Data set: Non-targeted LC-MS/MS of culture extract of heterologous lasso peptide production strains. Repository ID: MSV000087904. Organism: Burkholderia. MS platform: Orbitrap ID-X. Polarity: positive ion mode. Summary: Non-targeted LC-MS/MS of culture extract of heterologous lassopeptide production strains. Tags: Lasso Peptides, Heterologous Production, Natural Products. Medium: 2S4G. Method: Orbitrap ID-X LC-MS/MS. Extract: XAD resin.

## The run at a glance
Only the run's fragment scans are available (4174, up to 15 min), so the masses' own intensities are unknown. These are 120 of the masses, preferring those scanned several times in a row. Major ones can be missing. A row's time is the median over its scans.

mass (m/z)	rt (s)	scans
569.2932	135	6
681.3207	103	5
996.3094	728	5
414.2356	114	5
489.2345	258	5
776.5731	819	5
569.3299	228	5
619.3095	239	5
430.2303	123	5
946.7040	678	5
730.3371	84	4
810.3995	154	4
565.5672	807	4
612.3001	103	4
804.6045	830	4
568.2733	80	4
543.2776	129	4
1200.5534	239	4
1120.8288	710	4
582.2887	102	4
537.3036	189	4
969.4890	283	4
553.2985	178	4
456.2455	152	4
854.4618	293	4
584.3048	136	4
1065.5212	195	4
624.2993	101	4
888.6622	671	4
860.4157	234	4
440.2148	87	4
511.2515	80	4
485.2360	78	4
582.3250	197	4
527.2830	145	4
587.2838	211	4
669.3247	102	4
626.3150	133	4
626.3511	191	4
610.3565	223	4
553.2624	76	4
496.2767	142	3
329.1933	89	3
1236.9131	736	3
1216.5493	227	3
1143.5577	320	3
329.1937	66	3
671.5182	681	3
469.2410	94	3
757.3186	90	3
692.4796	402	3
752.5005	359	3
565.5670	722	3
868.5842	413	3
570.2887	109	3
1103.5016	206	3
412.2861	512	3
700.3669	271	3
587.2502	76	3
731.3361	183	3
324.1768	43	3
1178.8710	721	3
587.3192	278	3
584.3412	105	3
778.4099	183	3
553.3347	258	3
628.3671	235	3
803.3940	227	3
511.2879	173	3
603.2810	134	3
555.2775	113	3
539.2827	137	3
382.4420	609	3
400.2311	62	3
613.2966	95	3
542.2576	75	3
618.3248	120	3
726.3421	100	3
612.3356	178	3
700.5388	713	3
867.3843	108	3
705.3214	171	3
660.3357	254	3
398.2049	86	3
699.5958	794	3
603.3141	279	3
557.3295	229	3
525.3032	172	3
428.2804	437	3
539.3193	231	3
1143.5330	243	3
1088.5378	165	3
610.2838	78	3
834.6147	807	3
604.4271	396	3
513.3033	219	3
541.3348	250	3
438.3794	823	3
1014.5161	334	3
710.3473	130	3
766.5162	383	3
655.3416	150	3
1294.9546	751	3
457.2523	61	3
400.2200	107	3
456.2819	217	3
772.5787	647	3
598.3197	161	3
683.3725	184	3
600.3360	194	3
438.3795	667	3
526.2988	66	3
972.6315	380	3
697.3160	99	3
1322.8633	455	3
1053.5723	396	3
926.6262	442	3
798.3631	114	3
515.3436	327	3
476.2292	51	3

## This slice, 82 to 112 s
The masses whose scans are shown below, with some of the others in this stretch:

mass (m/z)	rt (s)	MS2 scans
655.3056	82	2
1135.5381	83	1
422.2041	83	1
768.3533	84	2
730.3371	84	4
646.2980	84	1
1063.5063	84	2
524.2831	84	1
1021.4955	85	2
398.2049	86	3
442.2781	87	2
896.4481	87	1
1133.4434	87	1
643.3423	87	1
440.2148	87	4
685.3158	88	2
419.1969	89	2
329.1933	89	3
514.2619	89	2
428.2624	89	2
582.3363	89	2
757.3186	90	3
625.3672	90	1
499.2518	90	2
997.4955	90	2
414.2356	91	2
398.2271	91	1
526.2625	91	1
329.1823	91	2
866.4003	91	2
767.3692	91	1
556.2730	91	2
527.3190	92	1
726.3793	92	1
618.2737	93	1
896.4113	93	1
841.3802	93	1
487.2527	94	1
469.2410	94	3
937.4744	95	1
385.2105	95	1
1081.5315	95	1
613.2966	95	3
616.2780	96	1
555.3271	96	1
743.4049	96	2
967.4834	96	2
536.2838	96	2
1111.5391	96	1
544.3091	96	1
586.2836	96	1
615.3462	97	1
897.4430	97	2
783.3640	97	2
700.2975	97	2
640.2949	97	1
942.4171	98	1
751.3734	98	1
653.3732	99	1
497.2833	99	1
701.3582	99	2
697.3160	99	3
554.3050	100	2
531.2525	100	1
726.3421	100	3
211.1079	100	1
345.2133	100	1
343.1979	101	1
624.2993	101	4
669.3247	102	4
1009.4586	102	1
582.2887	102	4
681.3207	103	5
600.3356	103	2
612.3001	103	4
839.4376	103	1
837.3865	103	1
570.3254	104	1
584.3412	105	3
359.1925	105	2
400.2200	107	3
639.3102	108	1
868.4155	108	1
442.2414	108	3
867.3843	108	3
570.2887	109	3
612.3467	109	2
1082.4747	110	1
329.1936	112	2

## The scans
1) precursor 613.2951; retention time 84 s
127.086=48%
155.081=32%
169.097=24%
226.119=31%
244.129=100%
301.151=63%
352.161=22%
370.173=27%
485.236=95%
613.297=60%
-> Likely formula C25H40N8O10 ([M+H]+, ion C25H41N8O10+).
Peaks: 613.297 = C25H41N8O10+ precursor | 370.173 = C15H24N5O6+ | 244.129 = C10H18N3O4+ | 226.119 = C10H16N3O3+ | 169.097 = C8H13N2O2+

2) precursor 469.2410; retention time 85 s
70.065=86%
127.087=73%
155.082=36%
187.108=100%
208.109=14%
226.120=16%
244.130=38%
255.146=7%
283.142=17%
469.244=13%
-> [M+H]+ of C20H32N6O7; a weak lead is CC(NC(=O)C1CCCN1C(=O)CNC(=O)C(C)NC(=O)C1CCCN1C(=O)CN)C(=O)O or something close to it.
Peaks: 469.244 = C20H33N6O7+ precursor | 283.142 = C14H21NO5+• | 226.120 = C10H16N3O3+ | 208.109 = C10H14N3O2+ | 187.108 = C8H15N2O3+ | 70.065 = C4H8N+

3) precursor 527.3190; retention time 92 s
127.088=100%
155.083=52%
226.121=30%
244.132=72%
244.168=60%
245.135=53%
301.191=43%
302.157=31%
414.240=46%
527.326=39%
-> Best ion formula, uncertain: C24H43N6O7+. The call may need more than this one scan.
Peaks: 414.240 = C23H32N3O4+ | 301.191 = C18H25N2O2+ | 245.135 = C8H17N6O3+ | 244.132 = C13H16N4O+•

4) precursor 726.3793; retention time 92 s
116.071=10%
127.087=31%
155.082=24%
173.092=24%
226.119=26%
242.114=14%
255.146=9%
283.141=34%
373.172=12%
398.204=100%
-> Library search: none. Candidate ion formulas, none certain: C33H57N3NaO13+ 0.49. Low-mass fragments fit 173.092 C7H13N2O3+, 116.071 C5H10NO2+.

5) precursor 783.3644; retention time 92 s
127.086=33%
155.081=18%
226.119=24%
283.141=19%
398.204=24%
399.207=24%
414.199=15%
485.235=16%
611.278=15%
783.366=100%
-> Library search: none. No formula scored well.

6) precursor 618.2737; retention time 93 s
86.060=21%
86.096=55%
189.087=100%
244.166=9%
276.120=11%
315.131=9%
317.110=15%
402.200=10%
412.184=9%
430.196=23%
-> Likely formula C24H39N7O12 ([M+H]+, ion C24H40N7O12+). A better scan would help confirm this.
Peaks: 430.196 = C19H30N2O9+• | 317.110 = C11H17N4O7+ | 315.131 = C12H19N4O6+ | 244.166 = C11H22N3O3+ | 189.087 = C7H13N2O4+ | 86.096 = C5H12N+ | 86.060 = C4H8NO+

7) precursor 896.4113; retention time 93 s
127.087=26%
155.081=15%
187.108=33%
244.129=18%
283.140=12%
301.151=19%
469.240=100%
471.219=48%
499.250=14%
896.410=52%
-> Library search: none. No formula scored well.

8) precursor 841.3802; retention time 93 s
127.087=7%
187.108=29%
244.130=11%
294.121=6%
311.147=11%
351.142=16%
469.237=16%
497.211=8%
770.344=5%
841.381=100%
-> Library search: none. No formula scored well.

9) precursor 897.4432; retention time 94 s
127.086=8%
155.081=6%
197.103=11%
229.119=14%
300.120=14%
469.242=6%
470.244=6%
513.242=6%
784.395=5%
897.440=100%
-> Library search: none. No formula scored well.

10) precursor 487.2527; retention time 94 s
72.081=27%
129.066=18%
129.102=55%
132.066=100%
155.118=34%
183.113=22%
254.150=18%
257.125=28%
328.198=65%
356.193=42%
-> Likely formula C20H34N6O8 ([M+H]+, ion C20H35N6O8+).
Peaks: 356.193 = C15H26N5O5+ | 257.125 = C10H17N4O4+ | 254.150 = C12H20N3O3+ | 183.113 = C9H15N2O2+ | 155.118 = C8H15N2O+ | 132.066 = C5H10NO3+ | 129.102 = C6H13N2O+ | 129.066 = C5H9N2O2+ | 72.081 = C4H10N+

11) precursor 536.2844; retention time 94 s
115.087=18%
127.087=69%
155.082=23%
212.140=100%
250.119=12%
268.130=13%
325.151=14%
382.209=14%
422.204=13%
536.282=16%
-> Likely formula C24H37N7O7 ([M+H]+, ion C24H38N7O7+).
Peaks: 536.282 = C24H38N7O7+ precursor | 422.204 = C19H28N5O6+ | 382.209 = C17H28N5O5+ | 325.151 = C14H21N4O5+ | 250.119 = C12H16N3O3+ | 212.140 = C10H18N3O2+ | 115.087 = C5H11N2O+

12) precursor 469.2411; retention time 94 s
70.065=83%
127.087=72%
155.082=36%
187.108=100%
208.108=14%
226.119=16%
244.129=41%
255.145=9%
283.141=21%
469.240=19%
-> [M+H]+ of C20H32N6O7; a weak lead is CC(NC(=O)C1CCCN1C(=O)CNC(=O)C(C)NC(=O)C1CCCN1C(=O)CN)C(=O)O or something close to it. Class: Polypeptides.
Peaks: 469.240 = C20H33N6O7+ precursor | 283.141 = C12H19N4O4+ | 255.145 = C11H19N4O3+ | 244.129 = C10H18N3O4+ | 226.119 = C10H16N3O3+ | 208.108 = C10H14N3O2+ | 187.108 = C8H15N2O3+ | 70.065 = C4H8N+

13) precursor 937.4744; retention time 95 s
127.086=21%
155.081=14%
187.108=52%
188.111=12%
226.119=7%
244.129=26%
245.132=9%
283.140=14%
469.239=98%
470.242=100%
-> Appears at about the same time as scan 2, and together they fit one molecule, C20H32N6O7, as [M+H]+ there and [2M+H]+ here. [2M+H]+ of C20H32N6O7; a weak lead is CC(NC(=O)C1CCCN1C(=O)CNC(=O)C(C)NC(=O)C1CCCN1C(=O)CN)C(=O)O or something close to it. Class: Polypeptides. Another ion of the same compound would help confirm this.
Peaks: 283.140 = C12H19N4O4+ | 244.129 = C10H18N3O4+ | 226.119 = C10H16N3O3+ | 187.108 = C8H15N2O3+

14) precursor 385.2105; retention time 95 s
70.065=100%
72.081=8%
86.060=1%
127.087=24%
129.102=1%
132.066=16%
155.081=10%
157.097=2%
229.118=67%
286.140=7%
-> Likely formula C17H28N4O6 ([M+H]+, ion C17H29N4O6+).
Peaks: 286.140 = C12H20N3O5+ (C5H9NO lost) | 229.118 = C10H17N2O4+ | 132.066 = C5H10NO3+ | 72.081 = C4H10N+ | 70.065 = C4H8N+
Structure candidates for C17H28N4O6 [M+H]+, most likely first: 0.19 CC(C)C(N)C(=O)NCC(=O)N1CCCC1C(=O)N1CC(O)CC1C(=O)O (in silico) | 0.81 not listed

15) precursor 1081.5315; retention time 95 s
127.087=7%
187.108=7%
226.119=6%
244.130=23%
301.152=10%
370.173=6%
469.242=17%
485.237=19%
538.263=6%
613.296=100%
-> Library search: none. No formula scored well.

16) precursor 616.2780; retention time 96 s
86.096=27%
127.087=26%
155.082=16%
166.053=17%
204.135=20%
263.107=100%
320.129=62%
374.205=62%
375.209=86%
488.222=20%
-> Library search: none. No formula scored well. Low-mass fragments fit 86.096 C5H12N+. Possible markers: 86.096 (leucine or isoleucine immonium).

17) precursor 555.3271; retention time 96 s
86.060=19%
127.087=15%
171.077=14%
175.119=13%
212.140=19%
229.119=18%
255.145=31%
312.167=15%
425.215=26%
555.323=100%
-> Likely formula C24H42N8O7 ([M+H]+, ion C24H43N8O7+). Class: Polypeptides.
Peaks: 555.323 = C24H43N8O7+ precursor | 425.215 = C18H29N6O6+ | 312.167 = C13H22N5O4+ | 255.145 = C11H19N4O3+ | 229.119 = C10H17N2O4+ | 212.140 = C10H18N3O2+ | 175.119 = C6H15N4O2+ | 171.077 = C7H11N2O3+ | 86.060 = C4H8NO+

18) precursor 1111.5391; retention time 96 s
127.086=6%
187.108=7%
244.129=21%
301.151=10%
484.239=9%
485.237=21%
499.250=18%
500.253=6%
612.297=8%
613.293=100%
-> Likely formula C23H37N7O9 ([2M+H]+, ion C46H75N14O18+). Another ion of the same compound would help confirm this.
Peaks: 244.129 = C10H18N3O4+ | 187.108 = C8H15N2O3+

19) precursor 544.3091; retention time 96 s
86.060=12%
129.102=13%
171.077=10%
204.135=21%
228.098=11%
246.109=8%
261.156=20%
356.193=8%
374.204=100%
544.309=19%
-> Best ion formula, uncertain: C23H42N7O8+.
Peaks: 544.309 = C23H42N7O8+ precursor | 374.204 = C15H28N5O6+ | 356.193 = C15H26N5O5+ | 261.156 = C10H21N4O4+ | 228.098 = C9H14N3O4+ | 204.135 = C8H18N3O3+ | 171.077 = C7H11N2O3+ | 129.102 = C6H13N2O+ | 86.060 = C4H8NO+

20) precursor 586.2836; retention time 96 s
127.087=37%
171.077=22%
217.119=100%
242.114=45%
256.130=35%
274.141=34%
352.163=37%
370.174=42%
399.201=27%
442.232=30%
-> Best ion formula, uncertain: C24H40N7O10+. A better scan would help confirm this.
Peaks: 171.077 = C7H11N2O3+

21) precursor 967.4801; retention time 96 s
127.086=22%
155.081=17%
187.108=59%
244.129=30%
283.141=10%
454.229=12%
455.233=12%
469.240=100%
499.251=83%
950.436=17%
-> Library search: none. No formula scored well.

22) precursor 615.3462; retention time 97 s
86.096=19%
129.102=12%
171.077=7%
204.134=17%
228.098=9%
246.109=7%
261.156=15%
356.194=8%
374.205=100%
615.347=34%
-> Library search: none. No formula scored well. Low-mass fragments fit 171.077 C7H11N2O3+, 129.102 C6H13N2O+, 86.096 C5H12N+. Possible markers: 86.096 (leucine or isoleucine immonium).

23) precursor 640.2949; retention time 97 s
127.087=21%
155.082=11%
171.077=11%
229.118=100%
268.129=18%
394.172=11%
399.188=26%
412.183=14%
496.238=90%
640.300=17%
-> Likely formula C27H41N7O11 ([M+H]+, ion C27H42N7O11+).
Peaks: 640.300 = C27H42N7O11+ precursor | 268.129 = C12H18N3O4+ | 229.118 = C10H17N2O4+ | 171.077 = C7H11N2O3+

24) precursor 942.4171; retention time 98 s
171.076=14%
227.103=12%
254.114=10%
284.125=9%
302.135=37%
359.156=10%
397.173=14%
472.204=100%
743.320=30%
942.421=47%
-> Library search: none. No formula scored well. Low-mass fragments fit 171.076 C7H11N2O3+.

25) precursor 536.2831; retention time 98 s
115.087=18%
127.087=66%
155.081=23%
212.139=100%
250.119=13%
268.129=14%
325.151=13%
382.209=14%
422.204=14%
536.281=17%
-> Likely formula C24H37N7O7 ([M+H]+, ion C24H38N7O7+).
Peaks: 536.281 = C24H38N7O7+ precursor | 422.204 = C19H28N5O6+ | 382.209 = C17H28N5O5+ | 325.151 = C14H21N4O5+ | 268.129 = C12H18N3O4+ | 250.119 = C12H16N3O3+ | 212.139 = C10H18N3O2+ | 115.087 = C5H11N2O+

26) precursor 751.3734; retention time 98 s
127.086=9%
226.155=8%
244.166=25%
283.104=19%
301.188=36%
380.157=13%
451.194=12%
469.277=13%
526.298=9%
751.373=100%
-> Likely formula C32H50N10O11 ([M+H]+, ion C32H51N10O11+).
Peaks: 751.373 = C32H51N10O11+ precursor | 244.166 = C11H22N3O3+ | 226.155 = C11H20N3O2+

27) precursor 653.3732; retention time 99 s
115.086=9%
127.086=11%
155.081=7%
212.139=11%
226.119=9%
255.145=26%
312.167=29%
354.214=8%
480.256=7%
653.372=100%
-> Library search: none. No formula scored well. Low-mass fragments fit 115.086 C5H11N2O+.

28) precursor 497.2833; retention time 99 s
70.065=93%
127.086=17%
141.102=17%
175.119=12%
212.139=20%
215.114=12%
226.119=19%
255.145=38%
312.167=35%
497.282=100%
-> [M+H]+ of C21H36N8O6; a weak lead is Enterostatin, CC(N)C(=O)N1CCCC1C(=O)NCC(=O)N1CCCC1C(=O)NC(CCCNC(=N)N)C(=O)O or something close to it. Class: Polypeptides.
Peaks: 497.282 = C21H37N8O6+ precursor | 312.167 = C13H22N5O4+ | 255.145 = C11H19N4O3+ | 226.119 = C10H16N3O3+ | 215.114 = C8H15N4O3+ | 212.139 = C10H18N3O2+ | 175.119 = C6H15N4O2+ | 141.102 = C7H13N2O+ | 70.065 = C4H8N+

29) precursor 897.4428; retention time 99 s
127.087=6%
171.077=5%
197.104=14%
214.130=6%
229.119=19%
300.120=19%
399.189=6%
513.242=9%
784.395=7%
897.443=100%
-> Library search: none. No formula scored well. Low-mass fragments fit 171.077 C7H11N2O3+.

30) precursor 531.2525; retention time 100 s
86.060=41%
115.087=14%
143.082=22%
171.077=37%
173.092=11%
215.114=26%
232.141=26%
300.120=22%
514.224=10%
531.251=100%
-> Level 4: C20H35N8O9+.
Peaks: 531.251 = C20H35N8O9+ precursor | 514.224 = C20H32N7O9+ (NH3 lost) | 300.120 = C12H18N3O6+ | 232.141 = C8H18N5O3+ | 215.114 = C8H15N4O3+ | 173.092 = C7H13N2O3+ | 171.077 = C7H11N2O3+ | 143.082 = C6H11N2O2+ | 115.087 = C5H11N2O+ | 86.060 = C4H8NO+

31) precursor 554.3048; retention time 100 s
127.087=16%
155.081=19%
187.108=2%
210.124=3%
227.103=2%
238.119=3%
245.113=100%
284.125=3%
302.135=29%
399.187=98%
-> [M+H]+ of C23H39N9O7; a weak lead is CC(NC(=O)C1CCCN1C(=O)CN)C(=O)NCC(=O)N1CCCC1C(=O)NC(CCCN=C(N)N)C(=O)O or something close to it. Class: Polypeptides. A better scan would help confirm this.
Peaks: 399.187 = C17H27N4O7+ | 302.135 = C12H20N3O6+ | 245.113 = C10H17N2O5+
Structure candidates for C23H39N9O7 [M+H]+, most likely first: 0.14 CC(NC(=O)C1CCCN1C(=O)CN)C(=O)NCC(=O)N1CCCC1C(=O)NC(CCCN=C(N)N)C(=O)O | 0.86 not listed

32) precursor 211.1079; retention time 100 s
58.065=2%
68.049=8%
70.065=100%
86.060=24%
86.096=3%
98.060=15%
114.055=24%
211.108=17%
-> [M+H]+ of C10H14N2O3; a weak lead is Cyclic-Pro-hyp, O=C1C2CC(O)CN2C(=O)C2CCCN12 or something close to it.
Peaks: 211.108 = C10H15N2O3+ precursor | 114.055 = C5H8NO2+ (C5H7NO lost) | 98.060 = C5H8NO+ | 86.060 = C4H8NO+ | 70.065 = C4H8N+ | 68.049 = C4H6N+

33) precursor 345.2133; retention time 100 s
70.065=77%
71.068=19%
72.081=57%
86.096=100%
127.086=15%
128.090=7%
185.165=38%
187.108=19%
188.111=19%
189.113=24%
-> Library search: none. Candidate ion formulas, none certain: C15H29N4O5+ 0.28. Low-mass fragments fit 86.096 C5H12N+, 72.081 C4H10N+, 70.065 C4H8N+. Possible markers: 86.096 (leucine or isoleucine immonium), 70.065 (proline immonium).

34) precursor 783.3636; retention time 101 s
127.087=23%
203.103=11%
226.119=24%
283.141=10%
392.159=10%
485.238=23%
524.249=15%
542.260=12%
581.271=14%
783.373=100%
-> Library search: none. No formula scored well.

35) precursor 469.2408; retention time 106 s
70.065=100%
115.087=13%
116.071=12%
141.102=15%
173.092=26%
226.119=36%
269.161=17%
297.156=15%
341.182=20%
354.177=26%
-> Best ion formula, uncertain: C20H33N6O7+. Another ion of the same compound would help confirm this.
Peaks: 354.177 = C15H24N5O5+ | 341.182 = C15H25N4O5+ | 297.156 = C13H21N4O4+ | 269.161 = C12H21N4O3+ | 226.119 = C10H16N3O3+ | 173.092 = C7H13N2O3+ | 141.102 = C7H13N2O+ | 116.071 = C5H10NO2+ | 115.087 = C5H11N2O+ | 70.065 = C4H8N+

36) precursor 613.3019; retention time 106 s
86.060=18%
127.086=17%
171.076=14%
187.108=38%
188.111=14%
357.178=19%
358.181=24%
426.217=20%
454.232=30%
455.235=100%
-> Likely formula C26H41N7O10 ([M+H]+, ion C26H42N7O10+). The selected precursor is its M+1 isotope peak.

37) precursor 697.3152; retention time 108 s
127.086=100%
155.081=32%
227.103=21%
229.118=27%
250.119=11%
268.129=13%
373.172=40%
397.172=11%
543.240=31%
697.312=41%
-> Best ion formula, uncertain: C29H45N8O12+.
Peaks: 697.312 = C29H45N8O12+ precursor | 543.240 = C22H35N6O10+ | 268.129 = C12H18N3O4+ | 250.119 = C12H16N3O3+ | 229.118 = C10H17N2O4+ | 227.103 = C10H15N2O4+
Structure candidates for C29H44N8O12 [M+H]+, most likely first: 0.10 CC(NC(=O)CNC(=O)C(CCC(=O)O)NC(=O)C1CCCN1C(=O)CNC(=O)C1CC(O)CN1C(=O)C1CCCN1C(=O)CN)C(=O)O (in silico) | 0.90 not listed

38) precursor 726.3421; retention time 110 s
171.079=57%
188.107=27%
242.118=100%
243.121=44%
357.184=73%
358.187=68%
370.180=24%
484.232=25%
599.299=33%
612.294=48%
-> Formula C39H44FN7O6 ([M+H]+), rings plus double bonds: 21. No structure assigned.
Peaks: 358.187 = C18H24N5O3+ | 188.107 = C12H14NO+

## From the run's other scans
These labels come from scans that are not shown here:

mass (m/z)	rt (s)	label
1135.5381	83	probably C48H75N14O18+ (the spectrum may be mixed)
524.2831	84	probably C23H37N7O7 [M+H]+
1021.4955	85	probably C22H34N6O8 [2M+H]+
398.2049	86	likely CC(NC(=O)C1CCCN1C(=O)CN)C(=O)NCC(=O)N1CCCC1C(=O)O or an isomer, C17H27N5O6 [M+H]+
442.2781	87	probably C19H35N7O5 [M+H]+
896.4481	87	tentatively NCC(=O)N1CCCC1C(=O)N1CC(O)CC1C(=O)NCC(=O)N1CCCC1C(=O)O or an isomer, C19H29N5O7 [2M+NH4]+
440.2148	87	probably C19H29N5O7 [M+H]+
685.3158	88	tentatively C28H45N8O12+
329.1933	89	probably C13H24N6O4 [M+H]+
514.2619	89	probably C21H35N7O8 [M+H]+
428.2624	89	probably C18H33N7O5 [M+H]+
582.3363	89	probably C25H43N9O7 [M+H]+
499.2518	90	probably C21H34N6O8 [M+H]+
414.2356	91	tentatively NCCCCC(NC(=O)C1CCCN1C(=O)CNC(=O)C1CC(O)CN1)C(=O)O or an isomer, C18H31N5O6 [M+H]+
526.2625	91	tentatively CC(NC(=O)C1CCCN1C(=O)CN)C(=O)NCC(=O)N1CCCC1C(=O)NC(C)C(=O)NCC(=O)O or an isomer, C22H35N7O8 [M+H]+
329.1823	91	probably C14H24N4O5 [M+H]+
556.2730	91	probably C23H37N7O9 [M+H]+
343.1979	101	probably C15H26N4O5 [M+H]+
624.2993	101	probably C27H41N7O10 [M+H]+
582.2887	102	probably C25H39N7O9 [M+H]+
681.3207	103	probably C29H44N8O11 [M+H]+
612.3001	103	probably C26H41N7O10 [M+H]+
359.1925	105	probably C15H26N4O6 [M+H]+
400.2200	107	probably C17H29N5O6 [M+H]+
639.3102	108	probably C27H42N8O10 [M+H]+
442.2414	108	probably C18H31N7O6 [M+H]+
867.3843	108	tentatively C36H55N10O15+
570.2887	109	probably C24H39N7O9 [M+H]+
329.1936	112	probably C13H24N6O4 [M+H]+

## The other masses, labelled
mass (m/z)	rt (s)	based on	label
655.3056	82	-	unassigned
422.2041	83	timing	probably [M+H-H2O]+ of the molecule that gives 440.2148 (C19H29N5O7)
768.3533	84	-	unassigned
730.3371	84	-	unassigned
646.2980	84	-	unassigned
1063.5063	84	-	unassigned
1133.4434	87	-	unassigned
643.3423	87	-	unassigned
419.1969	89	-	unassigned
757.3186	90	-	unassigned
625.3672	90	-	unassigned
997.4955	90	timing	probably [2M+H]+ of the molecule that gives 499.2518 (C21H34N6O8)
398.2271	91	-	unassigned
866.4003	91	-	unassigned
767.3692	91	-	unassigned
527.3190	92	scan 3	tentatively C24H43N6O7+
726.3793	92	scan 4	unassigned
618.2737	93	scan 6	probably C24H39N7O12 [M+H]+
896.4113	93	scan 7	unassigned
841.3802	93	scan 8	unassigned
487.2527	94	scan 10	probably C20H34N6O8 [M+H]+
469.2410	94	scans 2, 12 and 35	tentatively CC(NC(=O)C1CCCN1C(=O)CNC(=O)C(C)NC(=O)C1CCCN1C(=O)CN)C(=O)O or an isomer, C20H32N6O7 [M+H]+
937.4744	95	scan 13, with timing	probably [2M+H]+ of the molecule that gives 469.2410 (C20H32N6O7)
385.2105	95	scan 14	probably C17H28N4O6 [M+H]+
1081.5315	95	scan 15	unassigned
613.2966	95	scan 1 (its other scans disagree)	probably C25H40N8O10 [M+H]+
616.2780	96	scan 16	unassigned
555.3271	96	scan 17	probably C24H42N8O7 [M+H]+
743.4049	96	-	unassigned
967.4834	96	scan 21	unassigned
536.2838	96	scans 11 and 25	probably C24H37N7O7 [M+H]+
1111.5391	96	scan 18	probably C23H37N7O9 [2M+H]+
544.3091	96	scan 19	tentatively C23H42N7O8+
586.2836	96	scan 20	tentatively C24H40N7O10+
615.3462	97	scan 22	unassigned
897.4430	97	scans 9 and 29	unassigned
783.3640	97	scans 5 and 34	unassigned
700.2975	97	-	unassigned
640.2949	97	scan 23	probably C27H41N7O11 [M+H]+
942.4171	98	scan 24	unassigned
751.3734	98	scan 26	probably C32H50N10O11 [M+H]+
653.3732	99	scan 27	unassigned
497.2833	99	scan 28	tentatively Enterostatin or an isomer, C21H36N8O6 [M+H]+
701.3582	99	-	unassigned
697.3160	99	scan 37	tentatively C29H45N8O12+
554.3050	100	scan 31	tentatively CC(NC(=O)C1CCCN1C(=O)CN)C(=O)NCC(=O)N1CCCC1C(=O)NC(CCCN=C(N)N)C(=O)O or an isomer, C23H39N9O7 [M+H]+
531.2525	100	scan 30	C20H35N8O9+
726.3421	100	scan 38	probably C39H44FN7O6 [M+H]+
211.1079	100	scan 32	tentatively Cyclic-Pro-hyp or an isomer, C10H14N2O3 [M+H]+
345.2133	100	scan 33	unassigned
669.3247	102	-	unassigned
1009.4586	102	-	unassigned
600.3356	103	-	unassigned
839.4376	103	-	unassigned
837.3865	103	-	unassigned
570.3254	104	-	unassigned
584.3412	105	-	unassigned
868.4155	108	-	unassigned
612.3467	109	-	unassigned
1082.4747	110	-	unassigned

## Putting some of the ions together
- At 87 s, 2 masses probably come from one molecule, C19H29N5O7: 440.2148 [M+H]+ and 422.2041 [M+H-H2O]+.
- At 90 s, 2 masses probably come from one molecule, C21H34N6O8: 499.2518 [M+H]+ and 997.4955 [2M+H]+.
- At 94 s, 2 masses probably come from one molecule, tentatively CC(NC(=O)C1CCCN1C(=O)CNC(=O)C(C)NC(=O)C1CCCN1C(=O)CN)C(=O)O or an isomer (C20H32N6O7): 469.2410 [M+H]+ and 937.4744 [2M+H]+.